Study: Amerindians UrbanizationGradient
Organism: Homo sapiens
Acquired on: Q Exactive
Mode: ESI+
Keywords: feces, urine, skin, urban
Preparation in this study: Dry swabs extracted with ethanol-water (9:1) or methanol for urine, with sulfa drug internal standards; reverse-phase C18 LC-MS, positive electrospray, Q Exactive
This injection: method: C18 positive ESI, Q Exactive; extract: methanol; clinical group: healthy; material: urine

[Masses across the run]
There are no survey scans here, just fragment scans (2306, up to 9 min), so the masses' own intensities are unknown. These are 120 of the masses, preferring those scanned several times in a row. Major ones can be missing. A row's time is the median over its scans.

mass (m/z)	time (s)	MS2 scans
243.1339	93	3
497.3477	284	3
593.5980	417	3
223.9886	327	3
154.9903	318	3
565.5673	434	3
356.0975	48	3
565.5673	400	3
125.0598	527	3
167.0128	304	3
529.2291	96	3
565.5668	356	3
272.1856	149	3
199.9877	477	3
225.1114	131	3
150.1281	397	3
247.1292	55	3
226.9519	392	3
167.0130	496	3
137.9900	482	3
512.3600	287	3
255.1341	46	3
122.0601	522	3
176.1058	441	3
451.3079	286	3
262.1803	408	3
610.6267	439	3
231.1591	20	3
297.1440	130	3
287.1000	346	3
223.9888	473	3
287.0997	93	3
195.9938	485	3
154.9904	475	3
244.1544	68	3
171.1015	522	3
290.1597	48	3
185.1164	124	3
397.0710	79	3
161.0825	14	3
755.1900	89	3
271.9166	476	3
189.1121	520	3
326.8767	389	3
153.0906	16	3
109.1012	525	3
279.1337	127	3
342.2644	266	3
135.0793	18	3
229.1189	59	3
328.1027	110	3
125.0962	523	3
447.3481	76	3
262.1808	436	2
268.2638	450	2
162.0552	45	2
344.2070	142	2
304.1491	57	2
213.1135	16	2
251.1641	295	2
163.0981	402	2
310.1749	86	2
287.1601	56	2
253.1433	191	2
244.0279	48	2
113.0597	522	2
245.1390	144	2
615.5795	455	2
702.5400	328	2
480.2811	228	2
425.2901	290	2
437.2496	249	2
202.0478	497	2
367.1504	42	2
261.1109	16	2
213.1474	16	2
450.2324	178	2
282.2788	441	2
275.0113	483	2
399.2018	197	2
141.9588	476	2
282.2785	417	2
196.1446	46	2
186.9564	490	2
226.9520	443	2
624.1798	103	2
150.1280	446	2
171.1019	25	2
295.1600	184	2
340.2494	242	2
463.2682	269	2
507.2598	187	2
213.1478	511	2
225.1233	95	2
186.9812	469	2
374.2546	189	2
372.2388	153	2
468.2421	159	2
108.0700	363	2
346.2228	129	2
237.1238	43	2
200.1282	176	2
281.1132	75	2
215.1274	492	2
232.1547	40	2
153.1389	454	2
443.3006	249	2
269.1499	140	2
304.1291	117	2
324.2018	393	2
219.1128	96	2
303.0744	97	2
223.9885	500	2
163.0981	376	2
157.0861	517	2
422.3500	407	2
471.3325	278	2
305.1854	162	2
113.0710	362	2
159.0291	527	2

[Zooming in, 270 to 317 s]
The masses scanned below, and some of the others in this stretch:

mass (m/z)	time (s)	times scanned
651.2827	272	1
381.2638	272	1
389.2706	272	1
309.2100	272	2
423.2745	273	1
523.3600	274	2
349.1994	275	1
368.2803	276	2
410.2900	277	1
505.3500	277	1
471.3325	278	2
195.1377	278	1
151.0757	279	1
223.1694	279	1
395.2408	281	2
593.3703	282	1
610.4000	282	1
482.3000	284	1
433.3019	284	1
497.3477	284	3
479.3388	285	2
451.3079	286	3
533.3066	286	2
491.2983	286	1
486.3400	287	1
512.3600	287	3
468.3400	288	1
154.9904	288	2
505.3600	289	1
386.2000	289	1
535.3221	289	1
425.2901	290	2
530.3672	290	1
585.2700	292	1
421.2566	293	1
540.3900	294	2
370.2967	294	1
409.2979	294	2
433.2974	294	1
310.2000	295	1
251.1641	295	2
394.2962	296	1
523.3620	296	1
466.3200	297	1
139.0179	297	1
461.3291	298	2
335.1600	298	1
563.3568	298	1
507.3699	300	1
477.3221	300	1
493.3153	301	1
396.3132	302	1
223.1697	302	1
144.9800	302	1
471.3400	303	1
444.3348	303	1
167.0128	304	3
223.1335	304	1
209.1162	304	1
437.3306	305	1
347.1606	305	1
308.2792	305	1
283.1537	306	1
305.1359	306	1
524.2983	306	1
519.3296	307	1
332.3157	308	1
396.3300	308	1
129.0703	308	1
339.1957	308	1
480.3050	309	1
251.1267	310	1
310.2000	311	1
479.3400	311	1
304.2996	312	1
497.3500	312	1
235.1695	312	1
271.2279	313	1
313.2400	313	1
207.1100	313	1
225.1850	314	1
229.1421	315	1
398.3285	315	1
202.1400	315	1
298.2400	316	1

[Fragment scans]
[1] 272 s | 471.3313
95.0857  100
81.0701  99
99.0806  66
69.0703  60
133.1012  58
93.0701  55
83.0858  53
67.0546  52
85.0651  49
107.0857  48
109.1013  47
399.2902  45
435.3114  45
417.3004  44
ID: Ion formula probably C24H48NaO7+. Another ion of the same compound would help confirm this.
Peaks: 67.0546 = C5H7+ | 69.0703 = C5H9+ | 81.0701 = C6H9+ | 83.0858 = C6H11+ | 85.0651 = C5H9O+ | 93.0701 = C7H9+ | 95.0857 = C7H11+ | 99.0806 = C6H11O+ | 107.0857 = C8H11+ | 109.1013 = C8H13+ | 133.1012 = C10H13+

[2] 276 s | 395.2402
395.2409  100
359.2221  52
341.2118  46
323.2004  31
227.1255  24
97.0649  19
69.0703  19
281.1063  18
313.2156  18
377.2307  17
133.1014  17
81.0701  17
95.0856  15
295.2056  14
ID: Ion formula probably C20H36NaO6+.
Peaks: 69.0703 = C5H9+ | 81.0701 = C6H9+ | 95.0856 = C7H11+ | 97.0649 = C6H9O+ | 133.1014 = C10H13+ | 227.1255 = C10H20NaO4+ | 377.2307 = C20H34NaO5+ (loss of H2O) | 395.2409 = precursor

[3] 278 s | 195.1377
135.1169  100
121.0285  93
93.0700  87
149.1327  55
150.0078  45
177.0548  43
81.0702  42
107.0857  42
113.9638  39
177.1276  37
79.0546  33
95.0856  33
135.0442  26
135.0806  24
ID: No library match. No formula scored well. Neutral losses: H2O to 177.1276, CH2O2 to 149.1327, C2H4O2 to 135.1169. Low-mass fragments fit 149.1327 C11H17+, 135.1169 C10H15+, 107.0857 C8H11+, 95.0856 C7H11+, 93.0700 C7H9+, 81.0702 C6H9+, 79.0546 C6H7+.

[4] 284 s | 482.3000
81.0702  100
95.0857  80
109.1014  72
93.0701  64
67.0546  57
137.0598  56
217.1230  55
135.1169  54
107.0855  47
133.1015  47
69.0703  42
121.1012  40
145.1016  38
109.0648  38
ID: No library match. No formula scored well. Low-mass fragments fit 145.1016 C11H13+, 135.1169 C10H15+, 133.1015 C10H13+, 121.1012 C9H13+, 109.1014 C8H13+, 107.0855 C8H11+, 95.0857 C7H11+, 93.0701 C7H9+, 81.0702 C6H9+, 69.0703 C5H9+, 67.0546 C5H7+.

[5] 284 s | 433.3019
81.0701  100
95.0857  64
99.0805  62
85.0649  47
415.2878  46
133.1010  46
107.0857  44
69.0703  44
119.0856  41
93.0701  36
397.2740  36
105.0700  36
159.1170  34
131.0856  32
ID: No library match. Candidate ion formulas, none certain: C20H41N4O6+, score 0.60. If right, neutral C20H40N4O6, [M+H]+. Under C20H41N4O6+: assigned product ions: 159.1170 C12H15+, 133.1010 C10H13+, 131.0856 C10H11+, 119.0856 C9H11+, 107.0857 C8H11+, 105.0700 C8H9+, 99.0805 C6H11O+, 95.0857 C7H11+, 93.0701 C7H9+, 85.0649 C5H9O+, 81.0701 C6H9+, 69.0703 C5H9+.

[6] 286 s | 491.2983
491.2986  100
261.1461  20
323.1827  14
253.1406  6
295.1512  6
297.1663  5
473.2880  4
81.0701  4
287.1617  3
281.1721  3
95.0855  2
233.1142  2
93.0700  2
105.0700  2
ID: Ion formula probably C26H44NaO7+. Another ion of the same compound would help confirm this.
Peaks: 81.0701 = C6H9+ | 93.0700 = C7H9+ | 95.0855 = C7H11+ | 105.0700 = C8H9+ | 233.1142 = C12H18NaO3+ | 253.1406 = C12H22NaO4+ | 261.1461 = C14H22NaO3+ | 281.1721 = C14H26NaO4+ | 287.1617 = C16H24NaO3+ | 295.1512 = C14H24NaO5+ | 297.1663 = C14H26NaO5+ | 323.1827 = C16H28NaO5+ | 473.2880 = C26H42NaO6+ (loss of H2O) | 491.2986 = precursor

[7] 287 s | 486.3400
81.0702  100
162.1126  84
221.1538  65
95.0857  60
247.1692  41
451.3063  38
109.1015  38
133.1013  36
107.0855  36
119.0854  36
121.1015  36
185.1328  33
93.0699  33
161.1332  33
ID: Ion formula probably C26H48NO7+.
Peaks: 81.0702 = C6H9+ | 93.0699 = C7H9+ | 95.0857 = C7H11+ | 107.0855 = C8H11+ | 109.1015 = C8H13+ | 119.0854 = C9H11+ | 121.1015 = C9H13+ | 133.1013 = C10H13+ | 161.1332 = C12H17+ | 162.1126 = C7H16NO3+ | 185.1328 = C14H17+ | 221.1538 = C14H21O2+ | 247.1692 = C16H23O2+ | 451.3063 = C26H43O6+ (loss of H2O + NH3)

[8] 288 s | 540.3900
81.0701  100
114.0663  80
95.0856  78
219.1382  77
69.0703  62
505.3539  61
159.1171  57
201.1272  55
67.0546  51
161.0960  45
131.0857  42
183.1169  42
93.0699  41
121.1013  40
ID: C30H54NO7+; most likely C30H50O7 as [M+NH4]+. No structure assigned.
Peaks: 67.0546 = C5H7+ | 69.0703 = C5H9+ | 81.0701 = C6H9+ | 93.0699 = C7H9+ | 95.0856 = C7H11+ | 121.1013 = C9H13+ | 131.0857 = C10H11+ | 159.1171 = C12H15+ | 161.0960 = C11H13O+ | 183.1169 = C14H15+ | 201.1272 = C14H17O+ | 219.1382 = C14H19O2+ | 505.3539 = C30H49O6+ (loss of H2O + NH3)

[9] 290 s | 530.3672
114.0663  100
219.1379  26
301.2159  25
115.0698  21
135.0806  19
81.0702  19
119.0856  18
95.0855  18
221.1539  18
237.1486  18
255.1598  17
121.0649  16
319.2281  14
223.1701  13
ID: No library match. No formula scored well. Low-mass fragments fit 119.0856 C9H11+, 95.0855 C7H11+, 81.0702 C6H9+.

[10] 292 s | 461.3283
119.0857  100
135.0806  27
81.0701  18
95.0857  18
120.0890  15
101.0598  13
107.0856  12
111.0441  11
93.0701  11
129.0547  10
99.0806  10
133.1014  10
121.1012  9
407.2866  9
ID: Ion formula probably C28H45O5+. A better scan would help confirm this.
Peaks: 81.0701 = C6H9+ | 93.0701 = C7H9+ | 95.0857 = C7H11+ | 99.0806 = C6H11O+ | 101.0598 = C5H9O2+ | 107.0856 = C8H11+ | 111.0441 = C6H7O2+ | 119.0857 = C9H11+ | 121.1012 = C9H13+ | 129.0547 = C6H9O3+ | 133.1014 = C10H13+ | 135.0806 = C9H11O+

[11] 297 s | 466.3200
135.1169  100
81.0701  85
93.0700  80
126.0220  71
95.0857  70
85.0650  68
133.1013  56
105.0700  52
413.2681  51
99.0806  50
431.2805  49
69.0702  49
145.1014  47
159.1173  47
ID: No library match. Candidate ion formulas, none certain: C23H48NO6S+, score 0.41. Low-mass fragments fit 159.1173 C12H15+, 145.1014 C11H13+, 135.1169 C10H15+, 133.1013 C10H13+, 105.0700 C8H9+, 95.0857 C7H11+, 93.0700 C7H9+, 85.0650 C5H9O+, 81.0701 C6H9+, 69.0702 C5H9+.

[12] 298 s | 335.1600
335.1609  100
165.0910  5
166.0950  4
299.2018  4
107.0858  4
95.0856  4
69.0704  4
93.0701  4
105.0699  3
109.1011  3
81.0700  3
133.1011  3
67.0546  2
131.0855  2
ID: Ion formula probably C20H24NaO3+. Another ion of the same compound would help confirm this.
Peaks: 67.0546 = C5H7+ | 69.0704 = C5H9+ | 81.0700 = C6H9+ | 93.0701 = C7H9+ | 95.0856 = C7H11+ | 105.0699 = C8H9+ | 107.0858 = C8H11+ | 109.1011 = C8H13+ | 131.0855 = C10H11+ | 133.1011 = C10H13+ | 165.0910 = C10H13O2+ | 335.1609 = precursor

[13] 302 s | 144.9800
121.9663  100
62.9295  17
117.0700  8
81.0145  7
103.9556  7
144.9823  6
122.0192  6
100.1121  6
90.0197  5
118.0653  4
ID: Likely inorganic or metal-containing ion. A better scan would help confirm this.

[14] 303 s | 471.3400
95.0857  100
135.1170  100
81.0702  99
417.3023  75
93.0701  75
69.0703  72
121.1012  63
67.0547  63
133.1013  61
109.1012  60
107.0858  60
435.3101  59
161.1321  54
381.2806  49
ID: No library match. No formula scored well. Low-mass fragments fit 161.1321 C12H17+, 135.1170 C10H15+, 133.1013 C10H13+, 121.1012 C9H13+, 109.1012 C8H13+, 107.0858 C8H11+, 95.0857 C7H11+, 93.0701 C7H9+, 81.0702 C6H9+, 69.0703 C5H9+, 67.0547 C5H7+.

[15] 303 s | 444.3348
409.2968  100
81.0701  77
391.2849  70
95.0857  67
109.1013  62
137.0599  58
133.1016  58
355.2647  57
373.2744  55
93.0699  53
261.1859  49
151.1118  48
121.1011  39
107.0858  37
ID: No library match. No formula scored well. Neutral losses: H2O + NH3 to 409.2968. Low-mass fragments fit 133.1016 C10H13+, 121.1011 C9H13+, 109.1013 C8H13+, 107.0858 C8H11+, 95.0857 C7H11+, 93.0699 C7H9+, 81.0701 C6H9+.

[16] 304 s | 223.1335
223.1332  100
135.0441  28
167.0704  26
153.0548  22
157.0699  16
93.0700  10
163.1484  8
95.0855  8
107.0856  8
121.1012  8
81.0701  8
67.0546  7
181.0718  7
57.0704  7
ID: Ion formula probably C13H19O3+.
Peaks: 57.0704 = C4H9+ | 67.0546 = C5H7+ | 81.0701 = C6H9+ | 93.0700 = C7H9+ | 95.0855 = C7H11+ | 107.0856 = C8H11+ | 121.1012 = C9H13+ | 135.0441 = C8H7O2+ (loss of C5H12O) | 153.0548 = C8H9O3+ (loss of C5H10) | 167.0704 = C9H11O3+ (loss of C4H8) | 223.1332 = precursor

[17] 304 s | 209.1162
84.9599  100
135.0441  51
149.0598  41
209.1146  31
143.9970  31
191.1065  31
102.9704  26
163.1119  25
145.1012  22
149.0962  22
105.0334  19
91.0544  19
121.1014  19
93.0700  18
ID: C12H17O3+; most likely C12H16O3 as [M+H]+. No structure assigned.
Peaks: 91.0544 = C7H7+ | 93.0700 = C7H9+ | 105.0334 = C7H5O+ | 121.1014 = C9H13+ (loss of C3H4O3) | 135.0441 = C8H7O2+ (loss of C4H10O) | 145.1012 = C11H13+ (loss of CH2O2 + H2O) | 149.0598 = C9H9O2+ (loss of C3H8O) | 149.0962 = C10H13O+ (loss of C2H4O2) | 163.1119 = C11H15O+ (loss of CH2O2) | 191.1065 = C12H15O2+ (loss of H2O)

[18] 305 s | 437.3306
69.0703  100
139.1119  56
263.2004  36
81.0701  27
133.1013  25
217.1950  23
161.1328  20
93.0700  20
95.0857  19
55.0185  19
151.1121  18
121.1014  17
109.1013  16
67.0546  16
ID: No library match. No formula scored well. Low-mass fragments fit 161.1328 C12H17+, 151.1121 C10H15O+, 133.1013 C10H13+, 121.1014 C9H13+, 109.1013 C8H13+, 95.0857 C7H11+, 93.0700 C7H9+, 81.0701 C6H9+, 69.0703 C5H9+, 67.0546 C5H7+, 55.0185 C3H3O+.

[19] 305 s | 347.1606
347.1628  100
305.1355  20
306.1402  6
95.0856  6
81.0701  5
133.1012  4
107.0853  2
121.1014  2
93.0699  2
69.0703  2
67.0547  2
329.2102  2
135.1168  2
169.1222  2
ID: Ion formula probably C21H24NaO3+. Another ion of the same compound would help confirm this.

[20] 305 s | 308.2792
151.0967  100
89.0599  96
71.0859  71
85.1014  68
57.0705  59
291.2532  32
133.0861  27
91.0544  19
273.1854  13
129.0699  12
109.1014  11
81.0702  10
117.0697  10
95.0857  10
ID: Tentatively 2-[2-(2-decoxyethoxy)ethoxy]ethanol, CCCCCCCCCCOCCOCCOCCO or a related isomer (C16H34O4, [M+NH4]+). Likely class: Organooxygen compounds.
Peaks: 57.0705 = C4H9+ | 71.0859 = C5H11+ | 81.0702 = C6H9+ | 85.1014 = C6H13+ | 91.0544 = C7H7+ | 95.0857 = C7H11+ | 109.1014 = C8H13+ | 151.0967 = C6H15O4+ | 291.2532 = C16H35O4+ (loss of NH3)
Ranked candidates for C16H34O4 [M+NH4]+: 32% 2-[2-(2-decoxyethoxy)ethoxy]ethanol, CCCCCCCCCCOCCOCCOCCO | 6% 2-[2-[2-(7-methylnonoxy)ethoxy]ethoxy]ethanol, CCC(C)CCCCCCOCCOCCOCCO | 5% 2-[2-[2-(8-methylnonoxy)ethoxy]ethoxy]ethanol, CC(C)CCCCCCCOCCOCCOCCO | 4% 2-[2-[2-(3-methylnonoxy)ethoxy]ethoxy]ethanol, CCCCCCC(C)CCOCCOCCOCCO | 3% 2-[2-[2-(2-methylnonoxy)ethoxy]ethoxy]ethanol, CCCCCCCC(C)COCCOCCOCCO | 50% not listed

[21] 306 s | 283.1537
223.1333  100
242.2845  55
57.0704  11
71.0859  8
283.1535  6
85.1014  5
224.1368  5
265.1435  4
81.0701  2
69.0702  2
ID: Ion formula probably C15H23O5+. The call may need more than this one scan.
Peaks: 57.0704 = C4H9+ | 71.0859 = C5H11+ | 85.1014 = C6H13+ | 223.1333 = C13H19O3+ (loss of C2H4O2) | 283.1535 = precursor

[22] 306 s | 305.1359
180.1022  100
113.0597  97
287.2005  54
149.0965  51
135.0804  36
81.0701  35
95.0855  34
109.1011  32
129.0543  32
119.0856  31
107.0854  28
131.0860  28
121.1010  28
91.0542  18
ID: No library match. No formula scored well. Low-mass fragments fit 149.0965 C10H13O+, 131.0860 C10H11+, 121.1010 C9H13+, 119.0856 C9H11+, 109.1011 C8H13+, 107.0854 C8H11+, 95.0855 C7H11+, 91.0542 C7H7+, 81.0701 C6H9+.

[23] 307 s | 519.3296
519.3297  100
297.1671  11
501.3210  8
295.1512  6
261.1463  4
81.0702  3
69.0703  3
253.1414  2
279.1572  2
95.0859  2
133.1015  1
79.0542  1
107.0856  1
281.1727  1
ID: Ion formula probably C28H48NaO7+.
Peaks: 69.0703 = C5H9+ | 79.0542 = C6H7+ | 81.0702 = C6H9+ | 95.0859 = C7H11+ | 107.0856 = C8H11+ | 133.1015 = C10H13+ | 253.1414 = C12H22NaO4+ | 261.1463 = C14H22NaO3+ | 279.1572 = C14H24NaO4+ | 281.1727 = C14H26NaO4+ | 295.1512 = C14H24NaO5+ | 297.1671 = C14H26NaO5+ | 501.3210 = C28H46NaO6+ (loss of H2O) | 519.3297 = precursor

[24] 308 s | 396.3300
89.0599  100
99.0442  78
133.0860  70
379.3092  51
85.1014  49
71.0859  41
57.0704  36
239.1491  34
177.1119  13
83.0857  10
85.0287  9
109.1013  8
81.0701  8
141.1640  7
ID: C20H46NO6+; most likely C20H42O6 as [M+NH4]+. No structure assigned. Likely class: Organooxygen compounds.
Peaks: 57.0704 = C4H9+ | 71.0859 = C5H11+ | 81.0701 = C6H9+ | 83.0857 = C6H11+ | 85.0287 = C4H5O2+ | 85.1014 = C6H13+ | 89.0599 = C4H9O2+ | 99.0442 = C5H7O2+ | 109.1013 = C8H13+ | 133.0860 = C6H13O3+ | 141.1640 = C10H21+ | 177.1119 = C8H17O4+ | 239.1491 = C10H23O6+
Ranked candidates for C20H42O6 [M+NH4]+: 52% 2-[2-[2-[2-(2-decoxyethoxy)ethoxy]ethoxy]ethoxy]ethanol, CCCCCCCCCCOCCOCCOCCOCCOCCO | 6% CCCCC(C)CCCCOCCOCCOCCOCCOCCO | 5% CCCCCCC(C)CCOCCOCCOCCOCCOCCO | 4% CC(C)CCCCCCCOCCOCCOCCOCCOCCO | 4% CCCCCC(C)CCCOCCOCCOCCOCCOCCO | 29% not listed

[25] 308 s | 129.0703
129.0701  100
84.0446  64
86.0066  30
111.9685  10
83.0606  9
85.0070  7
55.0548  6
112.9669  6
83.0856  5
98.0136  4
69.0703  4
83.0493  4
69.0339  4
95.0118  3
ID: Ion formula probably C10H9+.

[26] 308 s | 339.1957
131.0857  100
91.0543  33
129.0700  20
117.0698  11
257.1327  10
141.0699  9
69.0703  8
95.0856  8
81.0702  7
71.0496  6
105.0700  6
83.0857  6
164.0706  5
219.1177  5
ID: C22H27O3+; most likely C22H26O3 as [M+H]+. No structure assigned.
Peaks: 69.0703 = C5H9+ | 71.0496 = C4H7O+ | 81.0702 = C6H9+ | 83.0857 = C6H11+ | 91.0543 = C7H7+ | 95.0856 = C7H11+ | 105.0700 = C8H9+ | 117.0698 = C9H9+ | 129.0700 = C10H9+ | 131.0857 = C10H11+ | 141.0699 = C11H9+ | 219.1177 = C17H15+ | 257.1327 = C20H17+

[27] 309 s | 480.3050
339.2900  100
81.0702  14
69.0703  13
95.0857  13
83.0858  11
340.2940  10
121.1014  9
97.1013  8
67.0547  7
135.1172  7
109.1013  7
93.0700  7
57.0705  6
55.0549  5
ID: Composition C23H47NO7P+; not identified further. Likely class: Glycerophospholipids.
Peaks: 55.0549 = C4H7+ | 57.0705 = C4H9+ | 67.0547 = C5H7+ | 69.0703 = C5H9+ | 81.0702 = C6H9+ | 83.0858 = C6H11+ | 93.0700 = C7H9+ | 95.0857 = C7H11+ | 97.1013 = C7H13+ | 109.1013 = C8H13+ | 121.1014 = C9H13+ | 135.1172 = C10H15+ | 339.2900 = C21H39O3+

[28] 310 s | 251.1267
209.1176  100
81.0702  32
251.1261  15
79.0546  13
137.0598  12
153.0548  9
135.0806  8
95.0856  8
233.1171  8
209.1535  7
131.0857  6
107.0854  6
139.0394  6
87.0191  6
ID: Reads as magnesium adduct ion (MgC14H17N3+).

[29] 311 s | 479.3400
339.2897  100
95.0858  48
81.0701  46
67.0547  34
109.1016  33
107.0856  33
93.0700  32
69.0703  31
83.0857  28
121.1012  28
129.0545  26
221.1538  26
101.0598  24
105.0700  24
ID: Ion formula probably C28H47O6+. A better scan would help confirm this.
Peaks: 67.0547 = C5H7+ | 69.0703 = C5H9+ | 81.0701 = C6H9+ | 83.0857 = C6H11+ | 93.0700 = C7H9+ | 95.0858 = C7H11+ | 101.0598 = C5H9O2+ | 105.0700 = C8H9+ | 107.0856 = C8H11+ | 109.1016 = C8H13+ | 121.1012 = C9H13+ | 129.0545 = C6H9O3+ | 221.1538 = C14H21O2+ | 339.2897 = C21H39O3+

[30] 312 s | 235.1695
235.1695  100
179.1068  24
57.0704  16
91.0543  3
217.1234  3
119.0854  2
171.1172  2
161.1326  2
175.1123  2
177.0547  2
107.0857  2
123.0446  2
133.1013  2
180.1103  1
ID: C15H23O2+; most likely C15H22O2 as [M+H]+. No structure assigned. A better scan would help confirm this.
Peaks: 57.0704 = C4H9+ | 91.0543 = C7H7+ | 107.0857 = C8H11+ | 119.0854 = C9H11+ | 123.0446 = C7H7O2+ | 133.1013 = C10H13+ | 161.1326 = C12H17+ (loss of C3H6O2) | 171.1172 = C13H15+ | 175.1123 = C12H15O+ (loss of C3H8O) | 179.1068 = C11H15O2+ (loss of C4H8) | 235.1695 = precursor
Ranked candidates for C15H22O2 [M+H]+: 8% 3,5-Di-tert-butylbenzoic acid, CC(C)(C)c1cc(C(=O)O)cc(C(C)(C)C)c1 | 5% 3,5-Di-tert-butylsalicylaldehyde, CC(C)(C)c1cc(C=O)c(O)c(C(C)(C)C)c1 | 3% 3,5-Ditert-butyl-4-hydroxybenzaldehyde, CC(C)(C)c1cc(C=O)cc(C(C)(C)C)c1O | 84% not listed

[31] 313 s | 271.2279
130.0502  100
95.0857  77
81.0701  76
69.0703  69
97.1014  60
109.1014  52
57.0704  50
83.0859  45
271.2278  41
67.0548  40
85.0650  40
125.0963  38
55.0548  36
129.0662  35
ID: Composition C16H31O3+; not identified further.
Peaks: 55.0548 = C4H7+ | 57.0704 = C4H9+ | 67.0548 = C5H7+ | 69.0703 = C5H9+ | 81.0701 = C6H9+ | 83.0859 = C6H11+ | 85.0650 = C5H9O+ | 95.0857 = C7H11+ | 97.1014 = C7H13+ | 109.1014 = C8H13+ | 125.0963 = C8H13O+ | 271.2278 = precursor
Ranked candidates for C16H30O3 [M+H]+: 23% 9-Oxohexadecanoic acid, CCCCCCCC(=O)CCCCCCCC(=O)O | 5% 10-keto palmitic acid, CCCCCCC(=O)CCCCCCCCC(=O)O | 72% not listed

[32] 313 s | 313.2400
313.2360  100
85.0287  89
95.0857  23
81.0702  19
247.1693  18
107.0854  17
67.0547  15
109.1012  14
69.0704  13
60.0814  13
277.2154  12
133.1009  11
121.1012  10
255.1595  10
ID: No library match. No formula scored well. Low-mass fragments fit 121.1012 C9H13+, 109.1012 C8H13+, 107.0854 C8H11+, 95.0857 C7H11+, 85.0287 C4H5O2+, 81.0702 C6H9+, 69.0704 C5H9+, 67.0547 C5H7+, 60.0814 C3H10N+.

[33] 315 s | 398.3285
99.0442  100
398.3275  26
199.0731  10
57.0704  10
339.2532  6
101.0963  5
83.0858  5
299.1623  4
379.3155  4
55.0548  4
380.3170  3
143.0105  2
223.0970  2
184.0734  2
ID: Ion formula probably C23H44NO4+.
Peaks: 57.0704 = C4H9+ | 83.0858 = C6H11+ | 99.0442 = C5H7O2+ | 101.0963 = C6H13O+ | 339.2532 = C20H35O4+ (loss of C3H9N) | 398.3275 = precursor

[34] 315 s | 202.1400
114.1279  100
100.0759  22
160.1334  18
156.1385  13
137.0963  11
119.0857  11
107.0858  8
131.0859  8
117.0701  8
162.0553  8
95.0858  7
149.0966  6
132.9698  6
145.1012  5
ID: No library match. No formula scored well.

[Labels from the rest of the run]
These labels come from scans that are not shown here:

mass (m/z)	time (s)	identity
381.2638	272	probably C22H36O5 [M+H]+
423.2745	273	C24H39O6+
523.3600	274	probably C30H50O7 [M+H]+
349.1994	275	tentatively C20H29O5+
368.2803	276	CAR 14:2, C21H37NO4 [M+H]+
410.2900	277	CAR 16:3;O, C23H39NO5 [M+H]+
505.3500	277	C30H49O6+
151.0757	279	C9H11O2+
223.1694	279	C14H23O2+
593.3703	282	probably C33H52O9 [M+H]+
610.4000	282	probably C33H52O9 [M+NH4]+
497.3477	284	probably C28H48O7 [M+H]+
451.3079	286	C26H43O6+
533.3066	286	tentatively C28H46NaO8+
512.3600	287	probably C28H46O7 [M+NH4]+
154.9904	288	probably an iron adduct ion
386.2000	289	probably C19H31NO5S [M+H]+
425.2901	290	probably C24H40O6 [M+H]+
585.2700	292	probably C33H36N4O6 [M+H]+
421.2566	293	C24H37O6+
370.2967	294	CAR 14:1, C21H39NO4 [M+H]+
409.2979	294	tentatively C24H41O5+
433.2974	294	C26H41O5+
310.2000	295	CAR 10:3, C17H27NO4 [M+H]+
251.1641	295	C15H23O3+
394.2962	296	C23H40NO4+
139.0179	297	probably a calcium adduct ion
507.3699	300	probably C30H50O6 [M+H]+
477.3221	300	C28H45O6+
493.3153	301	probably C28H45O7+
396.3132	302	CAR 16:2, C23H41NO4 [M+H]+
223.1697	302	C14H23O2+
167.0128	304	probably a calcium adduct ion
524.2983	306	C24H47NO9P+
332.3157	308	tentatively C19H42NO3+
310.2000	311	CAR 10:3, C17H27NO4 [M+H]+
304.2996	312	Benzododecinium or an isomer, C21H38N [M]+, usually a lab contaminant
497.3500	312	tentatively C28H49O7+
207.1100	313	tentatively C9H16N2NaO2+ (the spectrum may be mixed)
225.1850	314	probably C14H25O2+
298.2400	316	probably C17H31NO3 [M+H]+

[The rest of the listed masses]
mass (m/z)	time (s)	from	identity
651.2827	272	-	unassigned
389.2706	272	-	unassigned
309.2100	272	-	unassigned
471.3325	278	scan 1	tentatively C24H48NaO7+
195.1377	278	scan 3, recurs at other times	unassigned (perhaps background, or a peak's tail)
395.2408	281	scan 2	tentatively C20H36NaO6+
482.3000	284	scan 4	unassigned
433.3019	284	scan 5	unassigned
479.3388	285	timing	probably [M+H-H2O]+ of the molecule that gives 497.3477 (C28H48O7)
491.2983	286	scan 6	tentatively C26H44NaO7+
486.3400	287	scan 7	tentatively C26H48NO7+
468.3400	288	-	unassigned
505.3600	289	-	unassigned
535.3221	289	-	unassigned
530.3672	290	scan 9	unassigned
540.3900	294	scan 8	probably C30H50O7 [M+NH4]+
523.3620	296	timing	probably [M+H]+ of the molecule that gives 540.3900 (C30H50O7)
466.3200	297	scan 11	unassigned
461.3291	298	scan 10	tentatively C28H45O5+
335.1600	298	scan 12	tentatively C20H24NaO3+
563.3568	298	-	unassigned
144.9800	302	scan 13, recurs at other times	probably an inorganic or metal-containing ion (perhaps background, or a peak's tail)
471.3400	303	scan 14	unassigned
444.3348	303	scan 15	unassigned
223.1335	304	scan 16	tentatively C13H19O3+
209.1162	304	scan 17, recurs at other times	probably C12H16O3 [M+H]+ (perhaps background, or a peak's tail)
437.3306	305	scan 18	unassigned
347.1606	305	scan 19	tentatively C21H24NaO3+
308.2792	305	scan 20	tentatively 2-[2-(2-decoxyethoxy)ethoxy]ethanol or an isomer, C16H34O4 [M+NH4]+, usually a lab contaminant
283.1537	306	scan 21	tentatively C15H23O5+
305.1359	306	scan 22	unassigned
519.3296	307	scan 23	tentatively C28H48NaO7+
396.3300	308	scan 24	probably C20H42O6 [M+NH4]+
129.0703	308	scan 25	tentatively C10H9+
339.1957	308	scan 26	probably C22H26O3 [M+H]+
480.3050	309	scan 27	C23H47NO7P+
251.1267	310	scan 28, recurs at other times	probably a magnesium adduct ion (perhaps background, or a peak's tail)
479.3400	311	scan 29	tentatively C28H47O6+
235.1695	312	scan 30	probably C15H22O2 [M+H]+
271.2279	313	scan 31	C16H31O3+
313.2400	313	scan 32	unassigned
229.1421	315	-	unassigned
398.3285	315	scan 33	tentatively C23H44NO4+
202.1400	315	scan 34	unassigned

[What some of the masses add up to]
- At 284 s, 2 masses probably come from one molecule, C28H48O7: 497.3477 [M+H]+ and 479.3388 [M+H-H2O]+.
- At 294 s, 2 masses probably come from one molecule, C30H50O7: 540.3900 [M+NH4]+ and 523.3620 [M+H]+.